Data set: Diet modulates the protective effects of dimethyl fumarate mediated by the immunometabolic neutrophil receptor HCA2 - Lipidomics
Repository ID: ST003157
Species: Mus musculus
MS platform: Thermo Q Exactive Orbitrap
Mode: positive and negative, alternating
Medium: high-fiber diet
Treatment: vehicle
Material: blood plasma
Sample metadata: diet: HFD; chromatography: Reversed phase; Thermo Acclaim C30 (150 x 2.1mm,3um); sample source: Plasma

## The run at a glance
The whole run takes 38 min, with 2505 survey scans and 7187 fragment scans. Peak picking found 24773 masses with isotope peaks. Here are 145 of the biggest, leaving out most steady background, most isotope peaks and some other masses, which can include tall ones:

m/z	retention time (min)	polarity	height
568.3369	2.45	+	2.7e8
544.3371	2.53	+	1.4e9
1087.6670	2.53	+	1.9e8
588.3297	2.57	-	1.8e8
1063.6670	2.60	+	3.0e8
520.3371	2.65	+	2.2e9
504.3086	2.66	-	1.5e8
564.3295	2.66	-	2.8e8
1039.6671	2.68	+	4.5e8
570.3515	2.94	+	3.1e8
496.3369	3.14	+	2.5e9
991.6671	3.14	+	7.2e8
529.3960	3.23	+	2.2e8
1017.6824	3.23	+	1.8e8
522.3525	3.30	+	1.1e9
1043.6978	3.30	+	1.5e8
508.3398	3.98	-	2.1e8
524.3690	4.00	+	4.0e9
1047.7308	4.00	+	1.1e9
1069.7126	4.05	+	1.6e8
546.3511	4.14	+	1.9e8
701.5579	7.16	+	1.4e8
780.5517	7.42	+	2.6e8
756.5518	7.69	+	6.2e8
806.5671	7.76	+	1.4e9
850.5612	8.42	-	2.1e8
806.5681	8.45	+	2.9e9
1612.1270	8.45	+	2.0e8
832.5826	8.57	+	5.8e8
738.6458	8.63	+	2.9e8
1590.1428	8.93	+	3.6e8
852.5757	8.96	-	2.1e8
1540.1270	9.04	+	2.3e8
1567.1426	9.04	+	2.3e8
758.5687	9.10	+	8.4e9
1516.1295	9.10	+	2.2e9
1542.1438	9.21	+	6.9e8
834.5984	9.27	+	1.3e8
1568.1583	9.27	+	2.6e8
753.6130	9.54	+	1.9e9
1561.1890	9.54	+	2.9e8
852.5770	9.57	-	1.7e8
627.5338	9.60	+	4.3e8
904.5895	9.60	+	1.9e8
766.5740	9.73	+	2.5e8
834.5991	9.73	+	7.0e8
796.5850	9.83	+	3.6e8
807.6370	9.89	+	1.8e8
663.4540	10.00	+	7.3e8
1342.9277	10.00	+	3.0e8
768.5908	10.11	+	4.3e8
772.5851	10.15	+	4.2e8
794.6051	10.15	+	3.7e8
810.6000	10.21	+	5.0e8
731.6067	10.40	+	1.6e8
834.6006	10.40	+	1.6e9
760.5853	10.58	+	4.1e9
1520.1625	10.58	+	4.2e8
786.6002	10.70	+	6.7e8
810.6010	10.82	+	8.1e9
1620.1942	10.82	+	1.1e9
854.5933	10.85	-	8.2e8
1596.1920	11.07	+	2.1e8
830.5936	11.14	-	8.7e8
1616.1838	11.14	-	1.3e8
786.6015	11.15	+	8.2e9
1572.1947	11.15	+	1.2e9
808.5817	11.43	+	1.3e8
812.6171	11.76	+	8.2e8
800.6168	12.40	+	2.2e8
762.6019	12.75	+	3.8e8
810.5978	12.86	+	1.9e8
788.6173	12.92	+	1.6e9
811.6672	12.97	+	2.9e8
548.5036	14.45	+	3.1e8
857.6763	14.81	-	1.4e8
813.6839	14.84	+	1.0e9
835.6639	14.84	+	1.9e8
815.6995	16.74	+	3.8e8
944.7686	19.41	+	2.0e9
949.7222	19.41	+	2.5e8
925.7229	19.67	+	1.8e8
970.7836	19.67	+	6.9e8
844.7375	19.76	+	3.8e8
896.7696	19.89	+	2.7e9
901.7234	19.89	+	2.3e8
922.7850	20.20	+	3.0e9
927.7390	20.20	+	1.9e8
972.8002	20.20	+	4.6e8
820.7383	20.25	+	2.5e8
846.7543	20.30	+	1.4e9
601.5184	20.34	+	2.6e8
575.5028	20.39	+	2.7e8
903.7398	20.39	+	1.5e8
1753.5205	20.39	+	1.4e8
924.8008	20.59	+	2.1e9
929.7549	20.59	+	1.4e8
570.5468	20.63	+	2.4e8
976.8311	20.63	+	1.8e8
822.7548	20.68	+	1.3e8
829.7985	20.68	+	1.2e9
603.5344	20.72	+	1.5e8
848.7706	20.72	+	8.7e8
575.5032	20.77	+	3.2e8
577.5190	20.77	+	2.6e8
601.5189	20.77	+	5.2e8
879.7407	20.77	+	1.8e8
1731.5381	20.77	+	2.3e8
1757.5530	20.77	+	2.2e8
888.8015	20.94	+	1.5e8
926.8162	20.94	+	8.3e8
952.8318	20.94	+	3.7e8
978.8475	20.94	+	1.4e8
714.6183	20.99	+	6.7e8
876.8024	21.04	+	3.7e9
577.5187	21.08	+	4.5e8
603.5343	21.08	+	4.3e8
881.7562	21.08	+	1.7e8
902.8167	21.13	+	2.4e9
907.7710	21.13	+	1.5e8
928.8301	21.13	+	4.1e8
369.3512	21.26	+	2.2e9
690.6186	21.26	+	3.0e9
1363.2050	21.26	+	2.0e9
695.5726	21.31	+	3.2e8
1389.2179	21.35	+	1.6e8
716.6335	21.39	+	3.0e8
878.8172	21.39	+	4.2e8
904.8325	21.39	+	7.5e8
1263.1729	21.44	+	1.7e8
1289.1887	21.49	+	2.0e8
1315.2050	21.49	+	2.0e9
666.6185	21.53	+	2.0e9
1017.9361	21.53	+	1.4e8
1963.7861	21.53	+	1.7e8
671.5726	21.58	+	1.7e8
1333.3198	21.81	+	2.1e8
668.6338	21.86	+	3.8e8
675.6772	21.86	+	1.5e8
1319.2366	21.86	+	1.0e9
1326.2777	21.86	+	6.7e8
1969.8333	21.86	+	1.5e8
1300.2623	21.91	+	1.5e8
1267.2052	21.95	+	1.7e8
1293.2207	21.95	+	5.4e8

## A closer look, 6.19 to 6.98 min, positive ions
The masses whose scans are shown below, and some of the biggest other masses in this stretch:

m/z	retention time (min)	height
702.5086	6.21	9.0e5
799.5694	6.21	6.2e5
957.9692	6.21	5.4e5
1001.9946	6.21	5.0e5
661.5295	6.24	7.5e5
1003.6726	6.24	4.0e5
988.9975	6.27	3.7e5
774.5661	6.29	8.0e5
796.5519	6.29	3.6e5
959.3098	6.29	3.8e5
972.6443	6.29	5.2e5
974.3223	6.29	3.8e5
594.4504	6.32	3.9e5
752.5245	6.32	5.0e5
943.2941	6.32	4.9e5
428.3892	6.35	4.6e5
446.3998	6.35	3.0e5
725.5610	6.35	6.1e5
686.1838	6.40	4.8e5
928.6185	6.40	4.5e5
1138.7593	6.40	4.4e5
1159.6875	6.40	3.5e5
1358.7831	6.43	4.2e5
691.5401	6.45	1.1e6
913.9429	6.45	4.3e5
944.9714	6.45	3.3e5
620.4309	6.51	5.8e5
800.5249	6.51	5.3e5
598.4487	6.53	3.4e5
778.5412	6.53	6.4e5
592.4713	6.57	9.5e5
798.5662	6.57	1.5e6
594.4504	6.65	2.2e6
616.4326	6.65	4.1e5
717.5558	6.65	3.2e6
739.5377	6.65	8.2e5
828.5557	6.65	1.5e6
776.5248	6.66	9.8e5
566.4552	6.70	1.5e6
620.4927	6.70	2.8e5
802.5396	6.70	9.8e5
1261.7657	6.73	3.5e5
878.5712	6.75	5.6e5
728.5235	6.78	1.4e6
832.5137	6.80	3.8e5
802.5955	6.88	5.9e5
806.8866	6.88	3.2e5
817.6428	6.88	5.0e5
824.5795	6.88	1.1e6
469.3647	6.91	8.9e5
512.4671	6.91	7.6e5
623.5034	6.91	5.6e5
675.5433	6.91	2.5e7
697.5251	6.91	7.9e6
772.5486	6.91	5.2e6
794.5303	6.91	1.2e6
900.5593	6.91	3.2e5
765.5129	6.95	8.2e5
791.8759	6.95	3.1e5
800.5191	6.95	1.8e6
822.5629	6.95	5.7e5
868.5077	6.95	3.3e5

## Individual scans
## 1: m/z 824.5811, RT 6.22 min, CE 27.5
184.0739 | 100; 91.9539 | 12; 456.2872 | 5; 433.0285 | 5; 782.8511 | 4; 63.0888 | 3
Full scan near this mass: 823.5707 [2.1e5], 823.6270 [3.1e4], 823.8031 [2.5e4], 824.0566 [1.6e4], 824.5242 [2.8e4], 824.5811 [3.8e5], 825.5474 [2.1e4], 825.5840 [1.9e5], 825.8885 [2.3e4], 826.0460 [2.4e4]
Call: C46H83NO9P+; most likely C46H82NO9P as [M+H]+. No structure assigned.
Peak formulas, by exact mass:
  184.0739: C5H15NO4P+
  456.2872: C24H43NO5P+

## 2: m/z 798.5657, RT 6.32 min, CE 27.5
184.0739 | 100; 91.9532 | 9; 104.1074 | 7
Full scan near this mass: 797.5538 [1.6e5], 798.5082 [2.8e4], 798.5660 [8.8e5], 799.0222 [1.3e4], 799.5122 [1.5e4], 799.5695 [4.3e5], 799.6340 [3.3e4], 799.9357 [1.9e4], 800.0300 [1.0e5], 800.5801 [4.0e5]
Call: C44H81NO9P+; most likely C44H80NO9P as [M+H]+. No structure assigned.
Peak formulas, by exact mass:
  104.1074: C5H14NO+
  184.0739: C5H15NO4P+

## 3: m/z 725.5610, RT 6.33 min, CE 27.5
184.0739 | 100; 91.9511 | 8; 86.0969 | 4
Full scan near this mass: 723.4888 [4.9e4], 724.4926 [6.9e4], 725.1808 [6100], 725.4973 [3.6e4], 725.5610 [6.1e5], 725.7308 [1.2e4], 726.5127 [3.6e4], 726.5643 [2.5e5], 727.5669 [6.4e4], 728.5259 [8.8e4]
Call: Likely the lipid SM 36:4;O2 (C41H77N2O6P, [M+H]+).
Peak formulas, by exact mass:
  86.0969: C5H12N+
  184.0739: C5H15NO4P+

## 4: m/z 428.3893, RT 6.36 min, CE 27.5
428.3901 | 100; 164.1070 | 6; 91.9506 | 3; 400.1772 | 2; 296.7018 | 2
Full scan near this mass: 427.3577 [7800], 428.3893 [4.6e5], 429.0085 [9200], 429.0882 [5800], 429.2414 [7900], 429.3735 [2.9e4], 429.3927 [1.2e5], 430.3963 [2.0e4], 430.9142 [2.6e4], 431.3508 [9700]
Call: Composition C29H50NO+; not identified further. This ion alone may not settle the call.

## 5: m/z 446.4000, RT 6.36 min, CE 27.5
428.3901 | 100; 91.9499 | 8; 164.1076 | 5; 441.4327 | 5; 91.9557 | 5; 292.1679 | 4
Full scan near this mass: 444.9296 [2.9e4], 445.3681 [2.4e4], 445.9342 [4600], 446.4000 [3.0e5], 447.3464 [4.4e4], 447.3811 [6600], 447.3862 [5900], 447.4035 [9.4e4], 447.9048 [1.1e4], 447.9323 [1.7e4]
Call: Composition C29H52NO2+; not identified further.
Peak formulas, by exact mass:
  164.1076: C10H14NO+
  428.3901: C29H50NO+ (loss of H2O)

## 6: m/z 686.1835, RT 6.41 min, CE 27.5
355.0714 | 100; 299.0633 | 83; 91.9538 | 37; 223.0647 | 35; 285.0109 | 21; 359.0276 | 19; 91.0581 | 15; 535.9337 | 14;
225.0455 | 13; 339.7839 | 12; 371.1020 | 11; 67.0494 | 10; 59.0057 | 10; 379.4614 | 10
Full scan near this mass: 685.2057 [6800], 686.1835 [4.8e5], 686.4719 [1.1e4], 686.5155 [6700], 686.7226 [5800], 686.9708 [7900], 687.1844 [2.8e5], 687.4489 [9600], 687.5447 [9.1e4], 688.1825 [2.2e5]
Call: Likely siloxane background ion.

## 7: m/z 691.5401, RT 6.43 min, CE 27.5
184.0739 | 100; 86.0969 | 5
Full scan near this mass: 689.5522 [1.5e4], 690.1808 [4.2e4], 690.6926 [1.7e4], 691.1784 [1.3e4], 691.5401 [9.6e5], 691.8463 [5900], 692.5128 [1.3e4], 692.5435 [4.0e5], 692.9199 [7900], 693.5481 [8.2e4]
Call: Likely the lipid SM 32:1;O3 (C37H75N2O7P, [M+H]+). This scan alone may not settle the call.
Peak formulas, by exact mass:
  86.0969: C5H12N+
  184.0739: C5H15NO4P+

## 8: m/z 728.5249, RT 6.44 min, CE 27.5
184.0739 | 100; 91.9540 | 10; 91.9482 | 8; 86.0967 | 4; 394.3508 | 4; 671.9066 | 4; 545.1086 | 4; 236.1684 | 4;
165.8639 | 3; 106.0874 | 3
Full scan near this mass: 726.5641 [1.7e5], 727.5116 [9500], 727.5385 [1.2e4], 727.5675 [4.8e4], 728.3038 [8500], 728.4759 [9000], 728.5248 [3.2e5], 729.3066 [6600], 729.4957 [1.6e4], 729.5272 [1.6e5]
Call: [M+H]+ of PC 32:3, C40H74NO8P (rule-based lipid annotation). Sum composition; the individual chains are not resolved.
Peak formulas, by exact mass:
  86.0967: C5H12N+
  184.0739: C5H15NO4P+

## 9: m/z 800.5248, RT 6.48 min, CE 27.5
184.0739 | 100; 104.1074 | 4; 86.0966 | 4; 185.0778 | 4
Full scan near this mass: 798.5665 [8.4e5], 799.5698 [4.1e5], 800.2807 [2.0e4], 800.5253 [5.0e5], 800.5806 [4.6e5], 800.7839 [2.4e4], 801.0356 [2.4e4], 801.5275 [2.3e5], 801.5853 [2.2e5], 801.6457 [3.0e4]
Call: C46H75NO8P+; most likely C46H74NO8P as [M+H]+. No structure assigned.
Peak formulas, by exact mass:
  184.0739: C5H15NO4P+

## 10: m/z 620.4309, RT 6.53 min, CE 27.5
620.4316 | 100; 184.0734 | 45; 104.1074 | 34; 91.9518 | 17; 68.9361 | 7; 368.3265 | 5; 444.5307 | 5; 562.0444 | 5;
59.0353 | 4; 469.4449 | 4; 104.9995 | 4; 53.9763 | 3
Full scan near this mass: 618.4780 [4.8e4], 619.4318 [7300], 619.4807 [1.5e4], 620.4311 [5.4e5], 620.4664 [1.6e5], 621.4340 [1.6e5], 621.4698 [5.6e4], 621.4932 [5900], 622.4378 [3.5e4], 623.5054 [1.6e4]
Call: [M+H]+ of PC 24:1, C32H62NO8P (rule-based lipid annotation). Sum composition; the individual chains are not resolved.
Peak formulas, by exact mass:
  104.1074: C5H14NO+
  184.0734: C5H15NO4P+
  620.4316: precursor

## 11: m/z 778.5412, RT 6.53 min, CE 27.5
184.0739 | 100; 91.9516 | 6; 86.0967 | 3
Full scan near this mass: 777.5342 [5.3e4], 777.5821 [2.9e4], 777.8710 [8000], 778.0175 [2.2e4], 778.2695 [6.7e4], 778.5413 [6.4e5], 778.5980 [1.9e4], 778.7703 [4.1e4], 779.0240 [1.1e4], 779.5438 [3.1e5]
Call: Level 3: PC 36:6 | C44H76NO8P | [M+H]+. Sum composition; the individual chains are not resolved.
Peak formulas, by exact mass:
  184.0739: C5H15NO4P+

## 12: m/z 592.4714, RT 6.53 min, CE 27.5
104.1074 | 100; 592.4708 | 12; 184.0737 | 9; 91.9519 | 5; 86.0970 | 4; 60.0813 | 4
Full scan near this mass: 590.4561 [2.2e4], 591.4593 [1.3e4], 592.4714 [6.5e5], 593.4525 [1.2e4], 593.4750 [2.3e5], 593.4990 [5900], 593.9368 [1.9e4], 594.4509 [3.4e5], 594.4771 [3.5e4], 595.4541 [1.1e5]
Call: Lipid LPC O-24:1 (C32H66NO6P, [M+H]+); chains and positions are not fixed.
Peak formulas, by exact mass:
  86.0970: C5H12N+
  104.1074: C5H14NO+
  184.0737: C5H15NO4P+
  592.4708: precursor

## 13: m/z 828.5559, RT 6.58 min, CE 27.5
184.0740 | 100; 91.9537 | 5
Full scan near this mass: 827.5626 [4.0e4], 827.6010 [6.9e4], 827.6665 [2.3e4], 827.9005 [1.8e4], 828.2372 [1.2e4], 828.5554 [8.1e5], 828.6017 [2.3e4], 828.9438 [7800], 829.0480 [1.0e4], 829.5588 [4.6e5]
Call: phosphatidylcholine; PC 40:9; C48H78NO8P; [M+H]+.
Peak formulas, by exact mass:
  184.0740: C5H15NO4P+

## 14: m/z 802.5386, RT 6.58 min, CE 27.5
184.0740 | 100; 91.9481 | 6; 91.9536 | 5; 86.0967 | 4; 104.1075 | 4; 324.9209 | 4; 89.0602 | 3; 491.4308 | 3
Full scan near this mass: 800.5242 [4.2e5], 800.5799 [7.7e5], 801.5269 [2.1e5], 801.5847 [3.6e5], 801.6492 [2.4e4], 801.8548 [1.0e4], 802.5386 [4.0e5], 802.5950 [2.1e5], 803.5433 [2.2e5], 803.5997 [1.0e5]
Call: Fragments are those of a phosphatidylcholine. Mass fits PC 38:8, C46H76NO8P, as [M+H]+.
Peak formulas, by exact mass:
  86.0967: C5H12N+
  184.0740: C5H15NO4P+

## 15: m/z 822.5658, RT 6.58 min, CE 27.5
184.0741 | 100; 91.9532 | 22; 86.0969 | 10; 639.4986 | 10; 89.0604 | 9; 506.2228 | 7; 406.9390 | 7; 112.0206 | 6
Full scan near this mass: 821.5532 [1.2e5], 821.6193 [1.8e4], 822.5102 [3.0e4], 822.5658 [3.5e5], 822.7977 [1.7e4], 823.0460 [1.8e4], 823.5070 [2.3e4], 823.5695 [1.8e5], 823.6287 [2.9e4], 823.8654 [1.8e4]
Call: Tentatively the lipid PC 38:6;O (C46H80NO9P, [M+H]+).
Peak formulas, by exact mass:
  86.0969: C5H12N+
  184.0741: C5H15NO4P+

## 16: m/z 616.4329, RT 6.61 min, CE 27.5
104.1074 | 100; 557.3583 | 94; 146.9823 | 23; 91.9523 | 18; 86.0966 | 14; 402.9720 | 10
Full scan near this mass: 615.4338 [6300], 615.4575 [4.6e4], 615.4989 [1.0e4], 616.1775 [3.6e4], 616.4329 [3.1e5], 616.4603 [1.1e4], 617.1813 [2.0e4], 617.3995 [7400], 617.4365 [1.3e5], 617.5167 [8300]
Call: Ion formula probably C31H64NNaO7P+. Class: Glycerophospholipids.
Peak formulas, by exact mass:
  86.0966: C5H12N+
  104.1074: C5H14NO+
  146.9823: C2H5NaO4P+
  557.3583: C28H55NaO7P+ (loss of C3H9N)

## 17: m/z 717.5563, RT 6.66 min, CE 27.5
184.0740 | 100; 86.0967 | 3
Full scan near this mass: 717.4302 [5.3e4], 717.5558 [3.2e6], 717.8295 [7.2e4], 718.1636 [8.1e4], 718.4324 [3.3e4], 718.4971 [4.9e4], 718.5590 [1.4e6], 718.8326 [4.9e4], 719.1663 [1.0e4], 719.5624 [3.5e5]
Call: C39H78N2O7P+; most likely C39H77N2O7P as [M+H]+. No structure assigned.
Peak formulas, by exact mass:
  184.0740: C5H15NO4P+

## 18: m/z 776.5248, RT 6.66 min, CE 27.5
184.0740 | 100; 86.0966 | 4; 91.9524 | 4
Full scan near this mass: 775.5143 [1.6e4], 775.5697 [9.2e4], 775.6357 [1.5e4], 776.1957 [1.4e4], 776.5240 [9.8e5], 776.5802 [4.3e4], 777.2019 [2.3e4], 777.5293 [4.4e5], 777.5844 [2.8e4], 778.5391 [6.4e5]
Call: Level 3: PC 36:7 | C44H74NO8P | [M+H]+. Sum composition; the individual chains are not resolved.
Peak formulas, by exact mass:
  86.0966: C5H12N+
  184.0740: C5H15NO4P+

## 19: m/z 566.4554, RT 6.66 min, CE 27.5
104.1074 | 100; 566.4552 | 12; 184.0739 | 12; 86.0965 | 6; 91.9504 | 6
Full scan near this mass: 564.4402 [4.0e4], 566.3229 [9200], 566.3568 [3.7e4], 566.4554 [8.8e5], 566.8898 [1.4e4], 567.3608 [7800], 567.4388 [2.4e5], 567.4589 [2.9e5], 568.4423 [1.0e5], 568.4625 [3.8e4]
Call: Composition C30H65NO6P+; not identified further.
Peak formulas, by exact mass:
  86.0965: C5H12N+
  104.1074: C5H14NO+
  184.0739: C5H15NO4P+
  566.4552: precursor

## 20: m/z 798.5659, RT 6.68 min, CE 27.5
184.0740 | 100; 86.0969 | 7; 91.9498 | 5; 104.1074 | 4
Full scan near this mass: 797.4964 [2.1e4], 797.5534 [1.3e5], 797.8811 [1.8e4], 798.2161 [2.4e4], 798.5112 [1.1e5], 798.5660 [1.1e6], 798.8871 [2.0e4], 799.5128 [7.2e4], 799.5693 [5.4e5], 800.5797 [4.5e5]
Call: Lipid PC 36:4;O (C44H80NO9P, [M+H]+); chains and positions are not fixed.
Peak formulas, by exact mass:
  86.0969: C5H12N+
  184.0740: C5H15NO4P+

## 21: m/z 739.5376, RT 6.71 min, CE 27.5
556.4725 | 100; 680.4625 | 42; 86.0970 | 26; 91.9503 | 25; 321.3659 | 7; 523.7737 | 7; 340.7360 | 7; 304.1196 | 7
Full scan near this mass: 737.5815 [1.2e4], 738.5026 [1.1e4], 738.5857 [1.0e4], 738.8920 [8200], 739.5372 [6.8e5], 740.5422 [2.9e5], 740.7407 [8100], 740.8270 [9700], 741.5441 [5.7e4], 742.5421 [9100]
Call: Comes out with scan 17, and the two masses fit one molecule, C39H77N2O7P, as [M+H]+ there and [M+Na]+ here. Likely the lipid SM 34:2;O3 (C39H77N2O7P, [M+Na]+).
Peak formulas, by exact mass:
  86.0970: C5H12N+
  680.4625: C36H68NNaO7P+ (loss of C3H9N)

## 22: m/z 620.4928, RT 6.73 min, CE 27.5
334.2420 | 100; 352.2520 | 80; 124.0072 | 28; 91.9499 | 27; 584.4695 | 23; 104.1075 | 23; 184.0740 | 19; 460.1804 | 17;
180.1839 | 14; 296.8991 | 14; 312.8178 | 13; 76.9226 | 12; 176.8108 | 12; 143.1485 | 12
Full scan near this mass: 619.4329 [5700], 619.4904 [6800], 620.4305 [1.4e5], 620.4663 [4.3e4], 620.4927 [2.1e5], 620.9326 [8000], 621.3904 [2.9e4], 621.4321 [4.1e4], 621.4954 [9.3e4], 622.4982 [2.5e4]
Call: C34H70NO6S+; most likely C34H69NO6S as [M+H]+. No structure assigned.
Peak formulas, by exact mass:
  104.1075: C5H14NO+
  124.0072: C2H6NO3S+
  334.2420: C17H36NO3S+
  352.2520: C17H38NO4S+
  584.4695: C34H66NO4S+ (loss of 2 H2O)

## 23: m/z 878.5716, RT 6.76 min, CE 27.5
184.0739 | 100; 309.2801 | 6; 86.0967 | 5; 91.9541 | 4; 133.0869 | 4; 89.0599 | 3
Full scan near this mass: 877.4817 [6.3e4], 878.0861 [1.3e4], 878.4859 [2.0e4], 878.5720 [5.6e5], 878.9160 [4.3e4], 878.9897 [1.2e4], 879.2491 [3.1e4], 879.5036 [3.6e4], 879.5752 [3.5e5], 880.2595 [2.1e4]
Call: phosphatidylcholine; PC 44:12; C52H80NO8P; [M+H]+. Sum composition; the individual chains are not resolved.
Peak formulas, by exact mass:
  86.0967: C5H12N+
  184.0739: C5H15NO4P+
  309.2801: C20H37O2+

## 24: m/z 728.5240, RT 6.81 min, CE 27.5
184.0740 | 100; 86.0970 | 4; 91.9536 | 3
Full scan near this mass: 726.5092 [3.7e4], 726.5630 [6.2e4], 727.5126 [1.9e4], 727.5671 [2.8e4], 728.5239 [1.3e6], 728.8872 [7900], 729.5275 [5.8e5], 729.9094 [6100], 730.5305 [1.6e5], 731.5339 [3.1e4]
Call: Lipid: PC 32:3 (C40H74NO8P, [M+H]+).
Peak formulas, by exact mass:
  184.0740: C5H15NO4P+

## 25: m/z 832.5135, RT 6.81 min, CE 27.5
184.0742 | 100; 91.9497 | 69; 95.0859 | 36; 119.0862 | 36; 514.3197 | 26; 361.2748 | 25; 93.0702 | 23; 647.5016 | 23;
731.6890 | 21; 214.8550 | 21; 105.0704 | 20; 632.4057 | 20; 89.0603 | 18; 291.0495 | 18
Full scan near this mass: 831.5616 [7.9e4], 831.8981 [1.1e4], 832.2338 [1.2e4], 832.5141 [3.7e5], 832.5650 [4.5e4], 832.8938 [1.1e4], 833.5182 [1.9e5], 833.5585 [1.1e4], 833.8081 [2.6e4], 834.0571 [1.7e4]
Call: C46H75NO10P+; most likely C46H74NO10P as [M+H]+. No structure assigned. Class: Glycerophospholipids.
Peak formulas, by exact mass:
  93.0702: C7H9+
  95.0859: C7H11+
  105.0704: C8H9+
  119.0862: C9H11+
  184.0742: C5H15NO4P+
  361.2748: C23H37O3+
  514.3197: C30H44NO6+

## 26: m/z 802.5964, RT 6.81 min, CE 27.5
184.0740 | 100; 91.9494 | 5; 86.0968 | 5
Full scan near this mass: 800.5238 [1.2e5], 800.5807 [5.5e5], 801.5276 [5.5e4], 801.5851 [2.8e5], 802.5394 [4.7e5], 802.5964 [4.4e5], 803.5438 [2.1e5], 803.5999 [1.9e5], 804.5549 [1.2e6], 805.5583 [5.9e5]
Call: Likely the lipid PC 36:2;O (C44H84NO9P, [M+H]+). This scan alone may not settle the call. The spectrum may be mixed.
Peak formulas, by exact mass:
  86.0968: C5H12N+
  184.0740: C5H15NO4P+

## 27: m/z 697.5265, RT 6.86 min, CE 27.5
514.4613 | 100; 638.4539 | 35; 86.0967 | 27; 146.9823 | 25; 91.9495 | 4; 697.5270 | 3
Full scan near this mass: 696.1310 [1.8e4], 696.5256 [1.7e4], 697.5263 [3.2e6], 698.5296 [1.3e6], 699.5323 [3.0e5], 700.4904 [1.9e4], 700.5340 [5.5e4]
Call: Lipid SM 32:1;O2 (C37H75N2O6P, [M+Na]+); chains and positions are not fixed.
Peak formulas, by exact mass:
  86.0967: C5H12N+
  146.9823: C2H5NaO4P+
  638.4539: C34H66NNaO6P+ (loss of C3H9N)
  697.5270: precursor

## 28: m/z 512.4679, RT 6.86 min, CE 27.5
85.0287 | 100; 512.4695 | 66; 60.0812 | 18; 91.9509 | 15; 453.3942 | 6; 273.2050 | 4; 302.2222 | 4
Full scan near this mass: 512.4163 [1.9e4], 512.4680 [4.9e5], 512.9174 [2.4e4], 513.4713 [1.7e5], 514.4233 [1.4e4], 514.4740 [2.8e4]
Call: acylcarnitine; CAR 24:0; C31H61NO4; [M+H]+.
Peak formulas, by exact mass:
  60.0812: C3H10N+
  85.0287: C4H5O2+
  453.3942: C28H53O4+ (loss of C3H9N)
  512.4695: precursor

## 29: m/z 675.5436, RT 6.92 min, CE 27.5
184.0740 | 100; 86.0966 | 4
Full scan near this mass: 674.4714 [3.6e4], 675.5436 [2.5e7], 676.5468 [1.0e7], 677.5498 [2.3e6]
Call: Comes out with scan 27, and together they fit one molecule, C37H75N2O6P, as [M+Na]+ there and [M+H]+ here. That would make the ion C37H76N2O6P+.
Peak formulas, by exact mass:
  184.0740: C5H15NO4P+

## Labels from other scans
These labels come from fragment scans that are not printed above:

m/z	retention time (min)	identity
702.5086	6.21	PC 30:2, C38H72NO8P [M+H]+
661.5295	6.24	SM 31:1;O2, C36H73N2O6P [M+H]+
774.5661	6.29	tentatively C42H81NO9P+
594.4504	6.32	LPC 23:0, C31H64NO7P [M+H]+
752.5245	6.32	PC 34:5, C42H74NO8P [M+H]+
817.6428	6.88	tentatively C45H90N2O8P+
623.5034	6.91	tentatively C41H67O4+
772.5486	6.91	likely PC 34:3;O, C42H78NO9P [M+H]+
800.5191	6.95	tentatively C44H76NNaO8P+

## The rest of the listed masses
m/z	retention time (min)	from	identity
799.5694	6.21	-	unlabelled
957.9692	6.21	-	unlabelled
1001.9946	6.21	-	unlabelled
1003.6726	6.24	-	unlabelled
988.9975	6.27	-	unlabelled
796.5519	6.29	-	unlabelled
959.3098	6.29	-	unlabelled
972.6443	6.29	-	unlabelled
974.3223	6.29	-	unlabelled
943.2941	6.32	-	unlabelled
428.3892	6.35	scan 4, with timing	C29H50NO+, probably an in-source fragment of the molecule that gives 446.3998 (C29H52NO2+)
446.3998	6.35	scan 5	C29H52NO2+
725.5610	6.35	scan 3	likely SM 36:4;O2, C41H77N2O6P [M+H]+
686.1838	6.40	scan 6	probably a siloxane background ion
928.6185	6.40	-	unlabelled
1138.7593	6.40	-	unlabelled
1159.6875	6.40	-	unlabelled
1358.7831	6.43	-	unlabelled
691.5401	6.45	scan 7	likely SM 32:1;O3, C37H75N2O7P [M+H]+
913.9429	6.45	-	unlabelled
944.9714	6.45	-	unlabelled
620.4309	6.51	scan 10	PC 24:1, C32H62NO8P [M+H]+
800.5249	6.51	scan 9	probably C46H74NO8P [M+H]+
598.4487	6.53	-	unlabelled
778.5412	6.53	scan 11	PC 36:6, C44H76NO8P [M+H]+
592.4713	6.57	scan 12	LPC O-24:1, C32H66NO6P [M+H]+
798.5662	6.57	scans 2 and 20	PC 36:4;O, C44H80NO9P [M+H]+
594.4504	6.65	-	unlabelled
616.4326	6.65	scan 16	tentatively C31H64NNaO7P+
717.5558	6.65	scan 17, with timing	probably [M+H]+ of the molecule that gives 739.5377 (likely SM 34:2;O3)
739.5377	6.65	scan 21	likely SM 34:2;O3, C39H77N2O7P [M+Na]+
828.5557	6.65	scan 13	PC 40:9, C48H78NO8P [M+H]+
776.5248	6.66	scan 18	PC 36:7, C44H74NO8P [M+H]+
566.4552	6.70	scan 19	C30H65NO6P+
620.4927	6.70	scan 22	probably C34H69NO6S [M+H]+
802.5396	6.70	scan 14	PC 38:8, C46H76NO8P [M+H]+
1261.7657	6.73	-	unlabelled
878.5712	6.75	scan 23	PC 44:12, C52H80NO8P [M+H]+
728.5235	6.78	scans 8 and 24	PC 32:3, C40H74NO8P [M+H]+
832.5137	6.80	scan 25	probably C46H74NO10P [M+H]+
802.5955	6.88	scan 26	likely PC 36:2;O, C44H84NO9P [M+H]+ (the spectrum may be mixed)
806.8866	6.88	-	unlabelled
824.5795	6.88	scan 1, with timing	probably C46H82NO9P [M+H]+, though it may just be [M+Na]+ of the molecule that gives 802.5955 (likely PC 36:2;O)
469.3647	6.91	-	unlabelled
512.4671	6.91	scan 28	CAR 24:0, C31H61NO4 [M+H]+
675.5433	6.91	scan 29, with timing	probably [M+H]+ of the molecule that gives 697.5251 (SM 32:1;O2)
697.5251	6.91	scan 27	SM 32:1;O2, C37H75N2O6P [M+Na]+
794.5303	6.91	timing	probably [M+Na]+ of the molecule that gives 772.5486 (likely PC 34:3;O)
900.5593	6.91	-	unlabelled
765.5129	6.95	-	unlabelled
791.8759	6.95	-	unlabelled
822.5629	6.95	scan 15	tentatively PC 38:6;O, C46H80NO9P [M+H]+
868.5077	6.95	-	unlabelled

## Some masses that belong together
- At 6.65 min, 2 masses probably come from one molecule, likely SM 34:2;O3 (C39H77N2O7P): 739.5377 [M+Na]+ and 717.5558 [M+H]+.
- At 6.91 min, 2 masses probably come from one molecule, SM 32:1;O2 (C37H75N2O6P): 697.5251 [M+Na]+ and 675.5433 [M+H]+.
- At 6.91 min, 2 masses probably come from one molecule, likely PC 34:3;O (C42H78NO9P): 772.5486 [M+H]+ and 794.5303 [M+Na]+.